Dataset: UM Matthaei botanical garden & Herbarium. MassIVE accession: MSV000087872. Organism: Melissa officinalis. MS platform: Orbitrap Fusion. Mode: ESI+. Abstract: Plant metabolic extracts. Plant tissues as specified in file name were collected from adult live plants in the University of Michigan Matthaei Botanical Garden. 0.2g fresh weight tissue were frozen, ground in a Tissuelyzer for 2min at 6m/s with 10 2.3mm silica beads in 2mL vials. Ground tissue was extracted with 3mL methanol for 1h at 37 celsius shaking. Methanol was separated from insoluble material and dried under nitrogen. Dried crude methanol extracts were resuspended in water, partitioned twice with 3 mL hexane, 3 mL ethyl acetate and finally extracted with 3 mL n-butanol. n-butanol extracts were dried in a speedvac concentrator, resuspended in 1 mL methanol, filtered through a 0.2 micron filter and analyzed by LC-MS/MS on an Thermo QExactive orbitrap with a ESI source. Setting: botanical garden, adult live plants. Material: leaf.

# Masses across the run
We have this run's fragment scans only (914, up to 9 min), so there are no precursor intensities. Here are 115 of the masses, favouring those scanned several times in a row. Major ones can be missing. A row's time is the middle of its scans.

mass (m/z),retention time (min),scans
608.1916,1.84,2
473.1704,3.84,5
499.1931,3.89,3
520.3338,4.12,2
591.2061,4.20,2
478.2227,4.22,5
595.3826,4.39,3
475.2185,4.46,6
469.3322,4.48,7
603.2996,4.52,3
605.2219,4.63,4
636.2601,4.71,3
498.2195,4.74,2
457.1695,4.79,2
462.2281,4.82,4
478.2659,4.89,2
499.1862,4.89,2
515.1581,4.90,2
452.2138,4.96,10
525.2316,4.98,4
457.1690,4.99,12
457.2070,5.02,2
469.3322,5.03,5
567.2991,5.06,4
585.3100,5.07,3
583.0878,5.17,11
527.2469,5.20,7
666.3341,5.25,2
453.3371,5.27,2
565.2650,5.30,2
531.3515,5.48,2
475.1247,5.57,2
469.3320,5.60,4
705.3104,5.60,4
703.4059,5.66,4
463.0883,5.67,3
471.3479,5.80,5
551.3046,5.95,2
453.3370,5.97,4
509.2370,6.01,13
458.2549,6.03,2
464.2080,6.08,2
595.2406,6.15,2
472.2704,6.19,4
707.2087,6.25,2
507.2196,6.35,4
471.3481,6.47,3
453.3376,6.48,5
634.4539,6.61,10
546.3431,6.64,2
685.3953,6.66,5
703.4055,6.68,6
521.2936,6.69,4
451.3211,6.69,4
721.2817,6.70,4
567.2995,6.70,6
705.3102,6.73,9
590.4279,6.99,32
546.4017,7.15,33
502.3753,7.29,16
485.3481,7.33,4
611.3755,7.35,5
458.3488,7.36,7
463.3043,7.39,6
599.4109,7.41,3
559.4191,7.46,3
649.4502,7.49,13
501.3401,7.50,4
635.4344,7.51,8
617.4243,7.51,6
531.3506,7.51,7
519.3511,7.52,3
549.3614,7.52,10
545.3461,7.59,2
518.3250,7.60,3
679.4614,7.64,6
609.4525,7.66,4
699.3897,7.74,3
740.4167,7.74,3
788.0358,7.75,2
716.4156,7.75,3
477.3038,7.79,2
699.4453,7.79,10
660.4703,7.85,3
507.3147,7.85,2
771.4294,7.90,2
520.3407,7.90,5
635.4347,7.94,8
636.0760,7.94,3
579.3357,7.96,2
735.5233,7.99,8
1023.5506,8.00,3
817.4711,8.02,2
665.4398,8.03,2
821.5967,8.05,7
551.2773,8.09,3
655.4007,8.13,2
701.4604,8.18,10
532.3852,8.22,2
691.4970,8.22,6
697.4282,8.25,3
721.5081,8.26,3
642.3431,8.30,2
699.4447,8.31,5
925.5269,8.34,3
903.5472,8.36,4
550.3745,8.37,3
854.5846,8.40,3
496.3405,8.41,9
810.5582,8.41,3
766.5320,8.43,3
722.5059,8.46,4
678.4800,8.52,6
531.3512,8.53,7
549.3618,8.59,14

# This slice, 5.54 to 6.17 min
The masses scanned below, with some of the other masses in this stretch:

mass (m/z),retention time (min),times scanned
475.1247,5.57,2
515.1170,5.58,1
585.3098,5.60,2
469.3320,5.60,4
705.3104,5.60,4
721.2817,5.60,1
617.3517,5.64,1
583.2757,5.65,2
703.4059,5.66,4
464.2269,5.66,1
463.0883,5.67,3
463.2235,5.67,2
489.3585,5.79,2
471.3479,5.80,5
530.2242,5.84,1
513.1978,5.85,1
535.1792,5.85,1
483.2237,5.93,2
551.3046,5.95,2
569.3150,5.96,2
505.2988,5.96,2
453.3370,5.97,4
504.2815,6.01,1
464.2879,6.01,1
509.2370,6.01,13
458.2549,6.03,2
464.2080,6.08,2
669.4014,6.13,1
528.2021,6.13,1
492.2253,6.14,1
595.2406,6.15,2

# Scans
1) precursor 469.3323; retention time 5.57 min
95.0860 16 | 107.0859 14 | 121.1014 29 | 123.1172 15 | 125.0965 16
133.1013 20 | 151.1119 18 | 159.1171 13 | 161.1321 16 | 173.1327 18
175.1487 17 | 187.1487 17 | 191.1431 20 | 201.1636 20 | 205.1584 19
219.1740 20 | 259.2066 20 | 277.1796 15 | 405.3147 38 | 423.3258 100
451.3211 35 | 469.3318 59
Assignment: The ion is C30H45O4+. Confidence 1.00.
Fragment ions:
- 95.0860 C7H11+
- 107.0859 C8H11+
- 121.1014 C9H13+
- 123.1172 C9H15+
- 125.0965 C8H13O+
- 133.1013 C10H13+
- 151.1119 C10H15O+
- 159.1171 C12H15+
- 161.1321 C12H17+
- 173.1327 C13H17+
- 175.1487 C13H19+
- 187.1487 C14H19+
- 191.1431 C13H19O+
- 201.1636 C15H21+
- 205.1584 C14H21O+
- 219.1740 C15H23O+
- 259.2066 C18H27O+
- 277.1796 C17H25O3+ loss of C13H20O
- 405.3147 C29H41O+ loss of CH2O2 + H2O
- 423.3258 C29H43O2+ loss of CH2O2
- 451.3211 C30H43O3+ loss of H2O
- 469.3318 precursor

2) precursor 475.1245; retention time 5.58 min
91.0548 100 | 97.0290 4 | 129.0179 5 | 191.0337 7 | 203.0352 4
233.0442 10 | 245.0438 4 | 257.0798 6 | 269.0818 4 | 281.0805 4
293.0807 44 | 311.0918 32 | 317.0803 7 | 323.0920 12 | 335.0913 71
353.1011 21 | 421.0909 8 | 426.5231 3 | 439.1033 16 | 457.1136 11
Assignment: Tentative composition C23H23O11+. Confidence 0.83.
Fragment ions:
- 91.0548 C7H7+
- 97.0290 C5H5O2+
- 129.0179 C5H5O4+
- 191.0337 C10H7O4+
- 233.0442 C12H9O5+
- 245.0438 C13H9O5+
- 257.0798 C15H13O4+
- 293.0807 C18H13O4+ loss of C5H10O7
- 311.0918 C18H15O5+ loss of C5H8O6
- 317.0803 C20H13O4+
- 323.0920 C19H15O5+ loss of C4H8O6
- 335.0913 C20H15O5+ loss of C3H8O6
- 353.1011 C20H17O6+ loss of C3H6O5
- 421.0909 C23H17O8+ loss of 3 H2O
- 439.1033 C23H19O9+ loss of 2 H2O
- 457.1136 C23H21O10+ loss of H2O

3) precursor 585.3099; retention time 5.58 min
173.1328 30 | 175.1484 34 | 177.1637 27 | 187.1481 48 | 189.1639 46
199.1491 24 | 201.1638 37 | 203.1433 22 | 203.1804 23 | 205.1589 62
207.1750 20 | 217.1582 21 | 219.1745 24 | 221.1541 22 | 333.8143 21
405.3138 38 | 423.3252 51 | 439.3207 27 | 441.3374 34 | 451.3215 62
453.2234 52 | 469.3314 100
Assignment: Likely formula C30H48O9S ([M+H]+, ion C30H49O9S+). Confidence 0.91.
Fragment ions:
- 173.1328 C13H17+
- 175.1484 C13H19+
- 177.1637 C13H21+
- 187.1481 C14H19+
- 189.1639 C14H21+
- 199.1491 C15H19+
- 201.1638 C15H21+
- 203.1433 C14H19O+
- 203.1804 C15H23+
- 205.1589 C14H21O+
- 207.1750 C14H23O+
- 217.1582 C15H21O+
- 219.1745 C15H23O+
- 221.1541 C14H21O2+
- 405.3138 C29H41O+
- 423.3252 C29H43O2+
- 439.3207 C29H43O3+
- 441.3374 C29H45O3+ loss of CH4O6S

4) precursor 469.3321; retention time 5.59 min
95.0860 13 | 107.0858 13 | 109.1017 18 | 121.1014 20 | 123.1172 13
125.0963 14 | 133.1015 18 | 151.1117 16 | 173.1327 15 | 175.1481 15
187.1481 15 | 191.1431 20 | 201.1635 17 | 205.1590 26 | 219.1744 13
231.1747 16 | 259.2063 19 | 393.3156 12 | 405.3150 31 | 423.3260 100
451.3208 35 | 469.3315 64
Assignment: The ion is C30H45O4+. Confidence 1.00.
Fragment ions:
- 95.0860 C7H11+
- 107.0858 C8H11+
- 109.1017 C8H13+
- 121.1014 C9H13+
- 123.1172 C9H15+
- 125.0963 C8H13O+
- 133.1015 C10H13+
- 151.1117 C10H15O+
- 173.1327 C13H17+
- 175.1481 C13H19+
- 187.1481 C14H19+
- 191.1431 C13H19O+
- 201.1635 C15H21+
- 205.1590 C14H21O+
- 219.1744 C15H23O+
- 231.1747 C16H23O+
- 259.2063 C18H27O+
- 393.3156 C28H41O+ loss of C2H4O3
- 405.3150 C29H41O+ loss of CH2O2 + H2O
- 423.3260 C29H43O2+ loss of CH2O2
- 451.3208 C30H43O3+ loss of H2O
- 469.3315 precursor

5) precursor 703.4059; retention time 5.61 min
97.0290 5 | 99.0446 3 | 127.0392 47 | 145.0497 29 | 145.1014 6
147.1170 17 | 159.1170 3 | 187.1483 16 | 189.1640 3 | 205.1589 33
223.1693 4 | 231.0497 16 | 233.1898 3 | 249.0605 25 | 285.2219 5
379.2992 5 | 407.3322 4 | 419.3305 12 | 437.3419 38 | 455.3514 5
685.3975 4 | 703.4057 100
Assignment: The ion is C39H59O11+. Confidence 0.93.
Fragment ions:
- 97.0290 C5H5O2+
- 99.0446 C5H7O2+
- 127.0392 C6H7O3+
- 145.0497 C6H9O4+
- 145.1014 C11H13+
- 147.1170 C11H15+
- 159.1170 C12H15+
- 187.1483 C14H19+
- 189.1640 C14H21+
- 205.1589 C14H21O+
- 223.1693 C14H23O2+
- 231.0497 C9H11O7+
- 233.1898 C16H25O+
- 249.0605 C9H13O8+
- 285.2219 C20H29O+
- 379.2992 C27H39O+
- 407.3322 C29H43O+
- 419.3305 C30H43O+
- 437.3419 C30H45O2+
- 455.3514 C30H47O3+
- 685.3975 C39H57O10+ loss of H2O
- 703.4057 precursor

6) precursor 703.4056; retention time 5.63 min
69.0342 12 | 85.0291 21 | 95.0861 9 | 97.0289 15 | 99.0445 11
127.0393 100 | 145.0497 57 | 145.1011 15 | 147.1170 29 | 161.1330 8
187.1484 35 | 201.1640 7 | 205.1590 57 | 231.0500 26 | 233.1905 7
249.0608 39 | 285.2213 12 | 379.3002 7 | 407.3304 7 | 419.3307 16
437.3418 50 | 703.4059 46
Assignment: The ion is C39H59O11+. Confidence 0.93.
Fragment ions:
- 69.0342 C4H5O+
- 85.0291 C4H5O2+
- 95.0861 C7H11+
- 97.0289 C5H5O2+
- 99.0445 C5H7O2+
- 127.0393 C6H7O3+
- 145.0497 C6H9O4+
- 145.1011 C11H13+
- 147.1170 C11H15+
- 161.1330 C12H17+
- 187.1484 C14H19+
- 201.1640 C15H21+
- 205.1590 C14H21O+
- 231.0500 C9H11O7+
- 233.1905 C16H25O+
- 249.0608 C9H13O8+
- 285.2213 C20H29O+
- 379.3002 C27H39O+
- 407.3304 C29H43O+
- 419.3307 C30H43O+
- 437.3418 C30H45O2+
- 703.4059 precursor

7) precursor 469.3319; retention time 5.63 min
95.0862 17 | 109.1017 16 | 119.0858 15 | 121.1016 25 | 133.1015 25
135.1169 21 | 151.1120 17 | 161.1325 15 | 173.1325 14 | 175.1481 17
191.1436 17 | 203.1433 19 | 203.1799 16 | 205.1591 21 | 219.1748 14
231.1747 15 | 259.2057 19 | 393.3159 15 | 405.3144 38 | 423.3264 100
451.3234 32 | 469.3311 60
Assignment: The ion is C30H45O4+. Confidence 1.00.
Fragment ions:
- 95.0862 C7H11+
- 109.1017 C8H13+
- 119.0858 C9H11+
- 121.1016 C9H13+
- 133.1015 C10H13+
- 135.1169 C10H15+
- 151.1120 C10H15O+
- 161.1325 C12H17+
- 173.1325 C13H17+
- 175.1481 C13H19+
- 191.1436 C13H19O+
- 203.1433 C14H19O+
- 203.1799 C15H23+
- 205.1591 C14H21O+
- 219.1748 C15H23O+
- 231.1747 C16H23O+
- 259.2057 C18H27O+
- 393.3159 C28H41O+ loss of C2H4O3
- 405.3144 C29H41O+ loss of CH2O2 + H2O
- 423.3264 C29H43O2+ loss of CH2O2
- 451.3234 C30H43O3+ loss of H2O
- 469.3311 precursor

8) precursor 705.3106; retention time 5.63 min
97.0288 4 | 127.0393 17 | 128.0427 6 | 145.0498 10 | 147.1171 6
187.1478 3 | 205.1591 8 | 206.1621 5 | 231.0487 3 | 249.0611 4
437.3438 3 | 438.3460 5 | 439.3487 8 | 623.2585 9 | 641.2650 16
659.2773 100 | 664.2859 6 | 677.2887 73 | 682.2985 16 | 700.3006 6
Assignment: Small ions: 147.1171 C11H15+, 127.0393 C6H7O3+. No confident formula. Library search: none.

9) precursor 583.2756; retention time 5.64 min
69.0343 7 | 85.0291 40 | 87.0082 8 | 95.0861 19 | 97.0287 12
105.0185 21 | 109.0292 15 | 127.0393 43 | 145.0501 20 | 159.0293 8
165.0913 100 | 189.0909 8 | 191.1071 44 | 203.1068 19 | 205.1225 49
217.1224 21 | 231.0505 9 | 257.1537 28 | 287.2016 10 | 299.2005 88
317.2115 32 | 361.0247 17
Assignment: Likely formula C29H42O12 ([M+H]+, ion C29H43O12+). Confidence 0.92. Class: Prenol lipids.
Fragment ions:
- 69.0343 C4H5O+
- 85.0291 C4H5O2+
- 87.0082 C3H3O3+
- 95.0861 C7H11+
- 97.0287 C5H5O2+
- 105.0185 C3H5O4+
- 109.0292 C6H5O2+
- 127.0393 C6H7O3+
- 145.0501 C6H9O4+
- 159.0293 C6H7O5+
- 165.0913 C10H13O2+
- 189.0909 C12H13O2+
- 191.1071 C12H15O2+
- 203.1068 C13H15O2+
- 205.1225 C13H17O2+
- 217.1224 C14H17O2+
- 231.0505 C9H11O7+
- 257.1537 C17H21O2+
- 287.2016 C19H27O2+
- 299.2005 C20H27O2+
- 317.2115 C20H29O3+

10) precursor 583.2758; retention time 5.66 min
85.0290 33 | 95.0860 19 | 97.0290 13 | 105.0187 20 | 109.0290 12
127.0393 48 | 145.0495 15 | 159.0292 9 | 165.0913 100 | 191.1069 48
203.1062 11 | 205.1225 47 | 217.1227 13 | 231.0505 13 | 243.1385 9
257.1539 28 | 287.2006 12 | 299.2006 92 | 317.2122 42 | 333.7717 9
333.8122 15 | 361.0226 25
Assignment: Likely formula C29H42O12 ([M+H]+, ion C29H43O12+). Confidence 0.92.
Fragment ions:
- 85.0290 C4H5O2+
- 95.0860 C7H11+
- 97.0290 C5H5O2+
- 105.0187 C3H5O4+
- 109.0290 C6H5O2+
- 127.0393 C6H7O3+
- 145.0495 C6H9O4+
- 159.0292 C6H7O5+
- 165.0913 C10H13O2+
- 191.1069 C12H15O2+
- 203.1062 C13H15O2+
- 205.1225 C13H17O2+
- 217.1227 C14H17O2+
- 231.0505 C9H11O7+
- 243.1385 C16H19O2+
- 257.1539 C17H21O2+
- 287.2006 C19H27O2+
- 299.2006 C20H27O2+
- 317.2122 C20H29O3+

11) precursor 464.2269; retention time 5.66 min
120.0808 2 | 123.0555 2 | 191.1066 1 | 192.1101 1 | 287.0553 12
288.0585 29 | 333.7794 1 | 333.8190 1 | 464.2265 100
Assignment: Small ions: 123.0555 C6H7N2O+, 120.0808 C8H10N+. No confident formula. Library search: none.

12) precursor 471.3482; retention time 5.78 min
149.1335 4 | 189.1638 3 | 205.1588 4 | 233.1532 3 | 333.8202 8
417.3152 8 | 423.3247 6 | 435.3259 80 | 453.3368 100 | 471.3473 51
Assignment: The ion is C30H47O4+. Confidence 1.00.
Fragment ions:
- 149.1335 C11H17+
- 205.1588 C14H21O+
- 417.3152 C30H41O+ loss of 3 H2O
- 423.3247 C29H43O2+ loss of CH4O2
- 435.3259 C30H43O2+ loss of 2 H2O
- 453.3368 C30H45O3+ loss of H2O
- 471.3473 precursor

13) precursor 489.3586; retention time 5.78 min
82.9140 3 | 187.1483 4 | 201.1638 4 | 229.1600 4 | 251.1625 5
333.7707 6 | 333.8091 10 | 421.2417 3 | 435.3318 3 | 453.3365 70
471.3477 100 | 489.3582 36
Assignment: The ion is C30H49O5+. Confidence 1.00.
Fragment ions:
- 187.1483 C14H19+
- 201.1638 C15H21+
- 453.3365 C30H45O3+ loss of 2 H2O
- 471.3477 C30H47O4+ loss of H2O
- 489.3582 precursor

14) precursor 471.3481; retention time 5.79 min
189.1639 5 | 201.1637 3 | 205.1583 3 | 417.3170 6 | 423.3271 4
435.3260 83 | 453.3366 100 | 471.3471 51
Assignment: The ion is C30H47O4+. Confidence 1.00.
Fragment ions:
- 189.1639 C14H21+
- 417.3170 C30H41O+ loss of 3 H2O
- 423.3271 C29H43O2+ loss of CH4O2
- 435.3260 C30H43O2+ loss of 2 H2O
- 453.3366 C30H45O3+ loss of H2O
- 471.3471 precursor

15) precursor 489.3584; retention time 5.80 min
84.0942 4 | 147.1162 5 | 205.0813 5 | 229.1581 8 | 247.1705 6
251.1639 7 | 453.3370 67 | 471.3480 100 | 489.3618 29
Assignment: The ion is C30H49O5+. Confidence 0.98.
Fragment ions:
- 147.1162 C11H15+
- 229.1581 C16H21O+
- 247.1705 C16H23O2+
- 251.1639 C15H23O3+
- 453.3370 C30H45O3+ loss of 2 H2O
- 471.3480 C30H47O4+ loss of H2O
- 489.3618 precursor

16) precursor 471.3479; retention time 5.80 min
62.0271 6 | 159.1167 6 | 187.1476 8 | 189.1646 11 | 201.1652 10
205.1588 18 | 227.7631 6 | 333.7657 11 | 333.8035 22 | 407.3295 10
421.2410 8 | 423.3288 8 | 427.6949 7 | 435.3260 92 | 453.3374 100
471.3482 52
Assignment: The ion is C30H47O4+. Confidence 1.00. Class: Prenol lipids.
Fragment ions:
- 159.1167 C12H15+
- 187.1476 C14H19+
- 189.1646 C14H21+
- 205.1588 C14H21O+
- 407.3295 C29H43O+ loss of CH2O2 + H2O
- 435.3260 C30H43O2+ loss of 2 H2O
- 453.3374 C30H45O3+ loss of H2O
- 471.3482 precursor

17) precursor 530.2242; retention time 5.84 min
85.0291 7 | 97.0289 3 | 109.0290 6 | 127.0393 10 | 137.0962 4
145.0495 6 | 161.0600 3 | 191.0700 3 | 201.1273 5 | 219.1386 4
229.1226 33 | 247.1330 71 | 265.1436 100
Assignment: Likely formula C24H32O12 ([M+NH4]+, ion C24H36NO12+). Confidence 0.98.
Fragment ions:
- 85.0291 C4H5O2+
- 109.0290 C6H5O2+
- 127.0393 C6H7O3+
- 145.0495 C6H9O4+
- 201.1273 C14H17O+
- 219.1386 C14H19O2+
- 229.1226 C15H17O2+
- 247.1330 C15H19O3+
- 265.1436 C15H21O4+

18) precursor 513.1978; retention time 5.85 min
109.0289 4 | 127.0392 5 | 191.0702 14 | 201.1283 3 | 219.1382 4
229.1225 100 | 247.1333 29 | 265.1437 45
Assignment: Comes out with scan 17, and together they fit one molecule, C24H32O12, as [M+NH4]+ there and [M+H]+ here. The ion is then C24H33O12+.
Fragment ions:
- 109.0289 C6H5O2+
- 127.0392 C6H7O3+
- 191.0702 C11H11O3+
- 219.1382 C14H19O2+
- 229.1225 C15H17O2+
- 247.1333 C15H19O3+
- 265.1437 C15H21O4+

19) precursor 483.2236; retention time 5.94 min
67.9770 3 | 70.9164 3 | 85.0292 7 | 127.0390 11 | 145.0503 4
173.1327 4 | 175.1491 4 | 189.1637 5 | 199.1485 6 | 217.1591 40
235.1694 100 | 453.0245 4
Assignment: Likely formula C24H34O10 ([M+H]+, ion C24H35O10+). Confidence 0.95. Class: Prenol lipids.
Fragment ions:
- 85.0292 C4H5O2+
- 127.0390 C6H7O3+
- 145.0503 C6H9O4+
- 173.1327 C13H17+
- 175.1491 C13H19+
- 189.1637 C14H21+
- 199.1485 C15H19+
- 217.1591 C15H21O+
- 235.1694 C15H23O2+

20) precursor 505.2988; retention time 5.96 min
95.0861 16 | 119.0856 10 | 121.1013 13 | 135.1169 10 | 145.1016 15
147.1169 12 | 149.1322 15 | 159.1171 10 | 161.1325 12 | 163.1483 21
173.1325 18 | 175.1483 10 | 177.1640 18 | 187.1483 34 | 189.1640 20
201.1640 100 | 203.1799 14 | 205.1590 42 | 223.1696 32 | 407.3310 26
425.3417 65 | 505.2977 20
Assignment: Tentative composition C29H45O5S+. Confidence 0.79.
Fragment ions:
- 95.0861 C7H11+
- 119.0856 C9H11+
- 121.1013 C9H13+
- 135.1169 C10H15+
- 145.1016 C11H13+
- 147.1169 C11H15+
- 149.1322 C11H17+
- 159.1171 C12H15+
- 161.1325 C12H17+
- 163.1483 C12H19+
- 173.1325 C13H17+
- 175.1483 C13H19+
- 177.1640 C13H21+
- 187.1483 C14H19+
- 189.1640 C14H21+
- 201.1640 C15H21+
- 203.1799 C15H23+
- 205.1590 C14H21O+
- 223.1696 C14H23O2+
- 407.3310 C29H43O+ loss of H2O4S
- 425.3417 C29H45O2+ loss of SO3
- 505.2977 precursor

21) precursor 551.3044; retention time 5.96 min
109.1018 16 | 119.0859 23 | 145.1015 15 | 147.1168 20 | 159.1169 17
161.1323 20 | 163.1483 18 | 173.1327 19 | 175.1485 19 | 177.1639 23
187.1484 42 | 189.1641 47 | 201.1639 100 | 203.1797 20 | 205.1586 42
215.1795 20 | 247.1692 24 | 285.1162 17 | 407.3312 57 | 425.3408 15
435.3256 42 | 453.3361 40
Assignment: Tentative composition C30H47O7S+. Confidence 0.55.
Fragment ions:
- 109.1018 C8H13+
- 119.0859 C9H11+
- 145.1015 C11H13+
- 147.1168 C11H15+
- 159.1169 C12H15+
- 161.1323 C12H17+
- 163.1483 C12H19+
- 173.1327 C13H17+
- 175.1485 C13H19+
- 177.1639 C13H21+
- 187.1484 C14H19+
- 189.1641 C14H21+
- 201.1639 C15H21+
- 203.1797 C15H23+
- 205.1586 C14H21O+
- 215.1795 C16H23+
- 247.1692 C16H23O2+
- 285.1162 C14H21O4S+
- 407.3312 C29H43O+ loss of CH4O6S
- 425.3408 C29H45O2+ loss of CH2O5S
- 453.3361 C30H45O3+ loss of H2O4S

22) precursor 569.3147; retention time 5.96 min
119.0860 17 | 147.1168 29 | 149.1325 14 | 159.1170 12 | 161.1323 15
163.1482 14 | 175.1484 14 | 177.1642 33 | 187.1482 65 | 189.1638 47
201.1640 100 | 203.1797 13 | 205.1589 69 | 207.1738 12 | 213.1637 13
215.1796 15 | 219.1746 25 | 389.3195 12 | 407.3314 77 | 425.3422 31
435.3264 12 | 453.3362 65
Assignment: Likely formula C30H48O8S ([M+H]+, ion C30H49O8S+). Confidence 0.95.
Fragment ions:
- 119.0860 C9H11+
- 147.1168 C11H15+
- 149.1325 C11H17+
- 159.1170 C12H15+
- 161.1323 C12H17+
- 163.1482 C12H19+
- 175.1484 C13H19+
- 177.1642 C13H21+
- 187.1482 C14H19+
- 189.1638 C14H21+
- 201.1640 C15H21+
- 203.1797 C15H23+
- 205.1589 C14H21O+
- 207.1738 C14H23O+
- 213.1637 C16H21+
- 215.1796 C16H23+
- 219.1746 C15H23O+
- 389.3195 C29H41+
- 407.3314 C29H43O+
- 425.3422 C29H45O2+ loss of CH4O6S

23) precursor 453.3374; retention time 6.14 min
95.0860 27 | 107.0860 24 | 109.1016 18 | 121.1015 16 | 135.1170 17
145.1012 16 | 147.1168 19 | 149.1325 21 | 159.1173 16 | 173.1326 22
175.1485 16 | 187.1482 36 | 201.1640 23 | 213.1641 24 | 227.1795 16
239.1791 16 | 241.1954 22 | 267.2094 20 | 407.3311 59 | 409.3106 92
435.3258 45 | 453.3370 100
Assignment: [M+H-H2O]+ of C30H46O4, probably C=C(C)C1CCC2(C(=O)O)CCC3(C)C(CCC4C5(C)CCC(=O)C(C)(C)C5C(O)CC43C)C12. Confidence 0.76.
Candidates for C30H46O4 [M+H-H2O]+, with the chance of each:
- 0.76 C=C(C)C1CCC2(C(=O)O)CCC3(C)C(CCC4C5(C)CCC(=O)C(C)(C)C5C(O)CC43C)C12
- 0.06 Zizyberanalic acid, C=C(C)C1CCC2(C(=O)O)CCC3(C)C(CCC4C5(C)C(C=O)C(O)C(C)(C)C5CCC43C)C12
- 0.05 Maytenfolone A, CC1C(=O)CCC2C1(C)CCC1C2(C)CCC2(C)C3CC4(C)CCC3(COC4=O)C(O)CC12C
- 0.13 other
Fragment ions:
- 95.0860 C7H11+
- 107.0860 C8H11+
- 109.1016 C8H13+
- 121.1015 C9H13+
- 135.1170 C10H15+
- 145.1012 C11H13+
- 147.1168 C11H15+
- 149.1325 C11H17+
- 159.1173 C12H15+
- 173.1326 C13H17+
- 175.1485 C13H19+
- 187.1482 C14H19+
- 201.1640 C15H21+
- 213.1641 C16H21+
- 227.1795 C17H23+
- 239.1791 C18H23+
- 241.1954 C18H25+
- 407.3311 C29H43O+ loss of CH2O2
- 409.3106 C28H41O2+ loss of C2H4O
- 435.3258 C30H43O2+ loss of H2O
- 453.3370 precursor

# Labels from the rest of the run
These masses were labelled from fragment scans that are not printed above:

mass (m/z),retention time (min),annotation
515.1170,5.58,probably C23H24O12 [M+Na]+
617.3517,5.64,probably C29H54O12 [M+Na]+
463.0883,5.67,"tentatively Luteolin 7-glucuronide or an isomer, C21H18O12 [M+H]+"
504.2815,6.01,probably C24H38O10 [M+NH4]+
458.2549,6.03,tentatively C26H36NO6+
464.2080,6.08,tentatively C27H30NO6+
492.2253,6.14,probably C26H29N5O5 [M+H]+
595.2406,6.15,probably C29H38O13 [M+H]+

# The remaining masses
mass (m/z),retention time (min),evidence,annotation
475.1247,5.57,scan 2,tentatively C23H23O11+
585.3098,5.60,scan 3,probably C30H48O9S [M+H]+
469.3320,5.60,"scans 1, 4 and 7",C30H45O4+
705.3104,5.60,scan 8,unassigned
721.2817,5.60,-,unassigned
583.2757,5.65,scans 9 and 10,probably C29H42O12 [M+H]+
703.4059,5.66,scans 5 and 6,C39H59O11+
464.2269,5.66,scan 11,unassigned
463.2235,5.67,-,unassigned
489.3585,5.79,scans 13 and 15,C30H49O5+
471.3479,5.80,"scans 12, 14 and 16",C30H47O4+
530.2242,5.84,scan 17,probably C24H32O12 [M+NH4]+
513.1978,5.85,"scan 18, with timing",probably [M+H]+ of the molecule that gives 530.2242 (C24H32O12)
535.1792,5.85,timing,probably [M+Na]+ of the molecule that gives 530.2242 (C24H32O12)
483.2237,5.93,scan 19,probably C24H34O10 [M+H]+
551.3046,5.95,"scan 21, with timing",probably [M+H-H2O]+ of the molecule that gives 569.3150 (C30H48O8S)
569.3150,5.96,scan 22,probably C30H48O8S [M+H]+
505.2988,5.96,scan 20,tentatively C29H45O5S+
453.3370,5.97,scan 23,"likely C=C(C)C1CCC2(C(=O)O)CCC3(C)C(CCC4C5(C)CCC(=O)C(C)(C)C5C(O)CC43C)C12, C30H46O4 [M+H-H2O]+"
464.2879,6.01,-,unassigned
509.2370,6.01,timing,probably [M+Na]+ of the molecule that gives 504.2815 (C24H38O10)
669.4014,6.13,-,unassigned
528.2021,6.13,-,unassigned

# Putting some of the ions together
- At 5.84 min, 3 masses probably come from one molecule, C24H32O12: 530.2242 [M+NH4]+, 513.1978 [M+H]+ and 535.1792 [M+Na]+.
- At 5.96 min, 2 masses probably come from one molecule, C30H48O8S: 569.3150 [M+H]+ and 551.3046 [M+H-H2O]+.
- At 6.01 min, 2 masses probably come from one molecule, C24H38O10: 504.2815 [M+NH4]+ and 509.2370 [M+Na]+.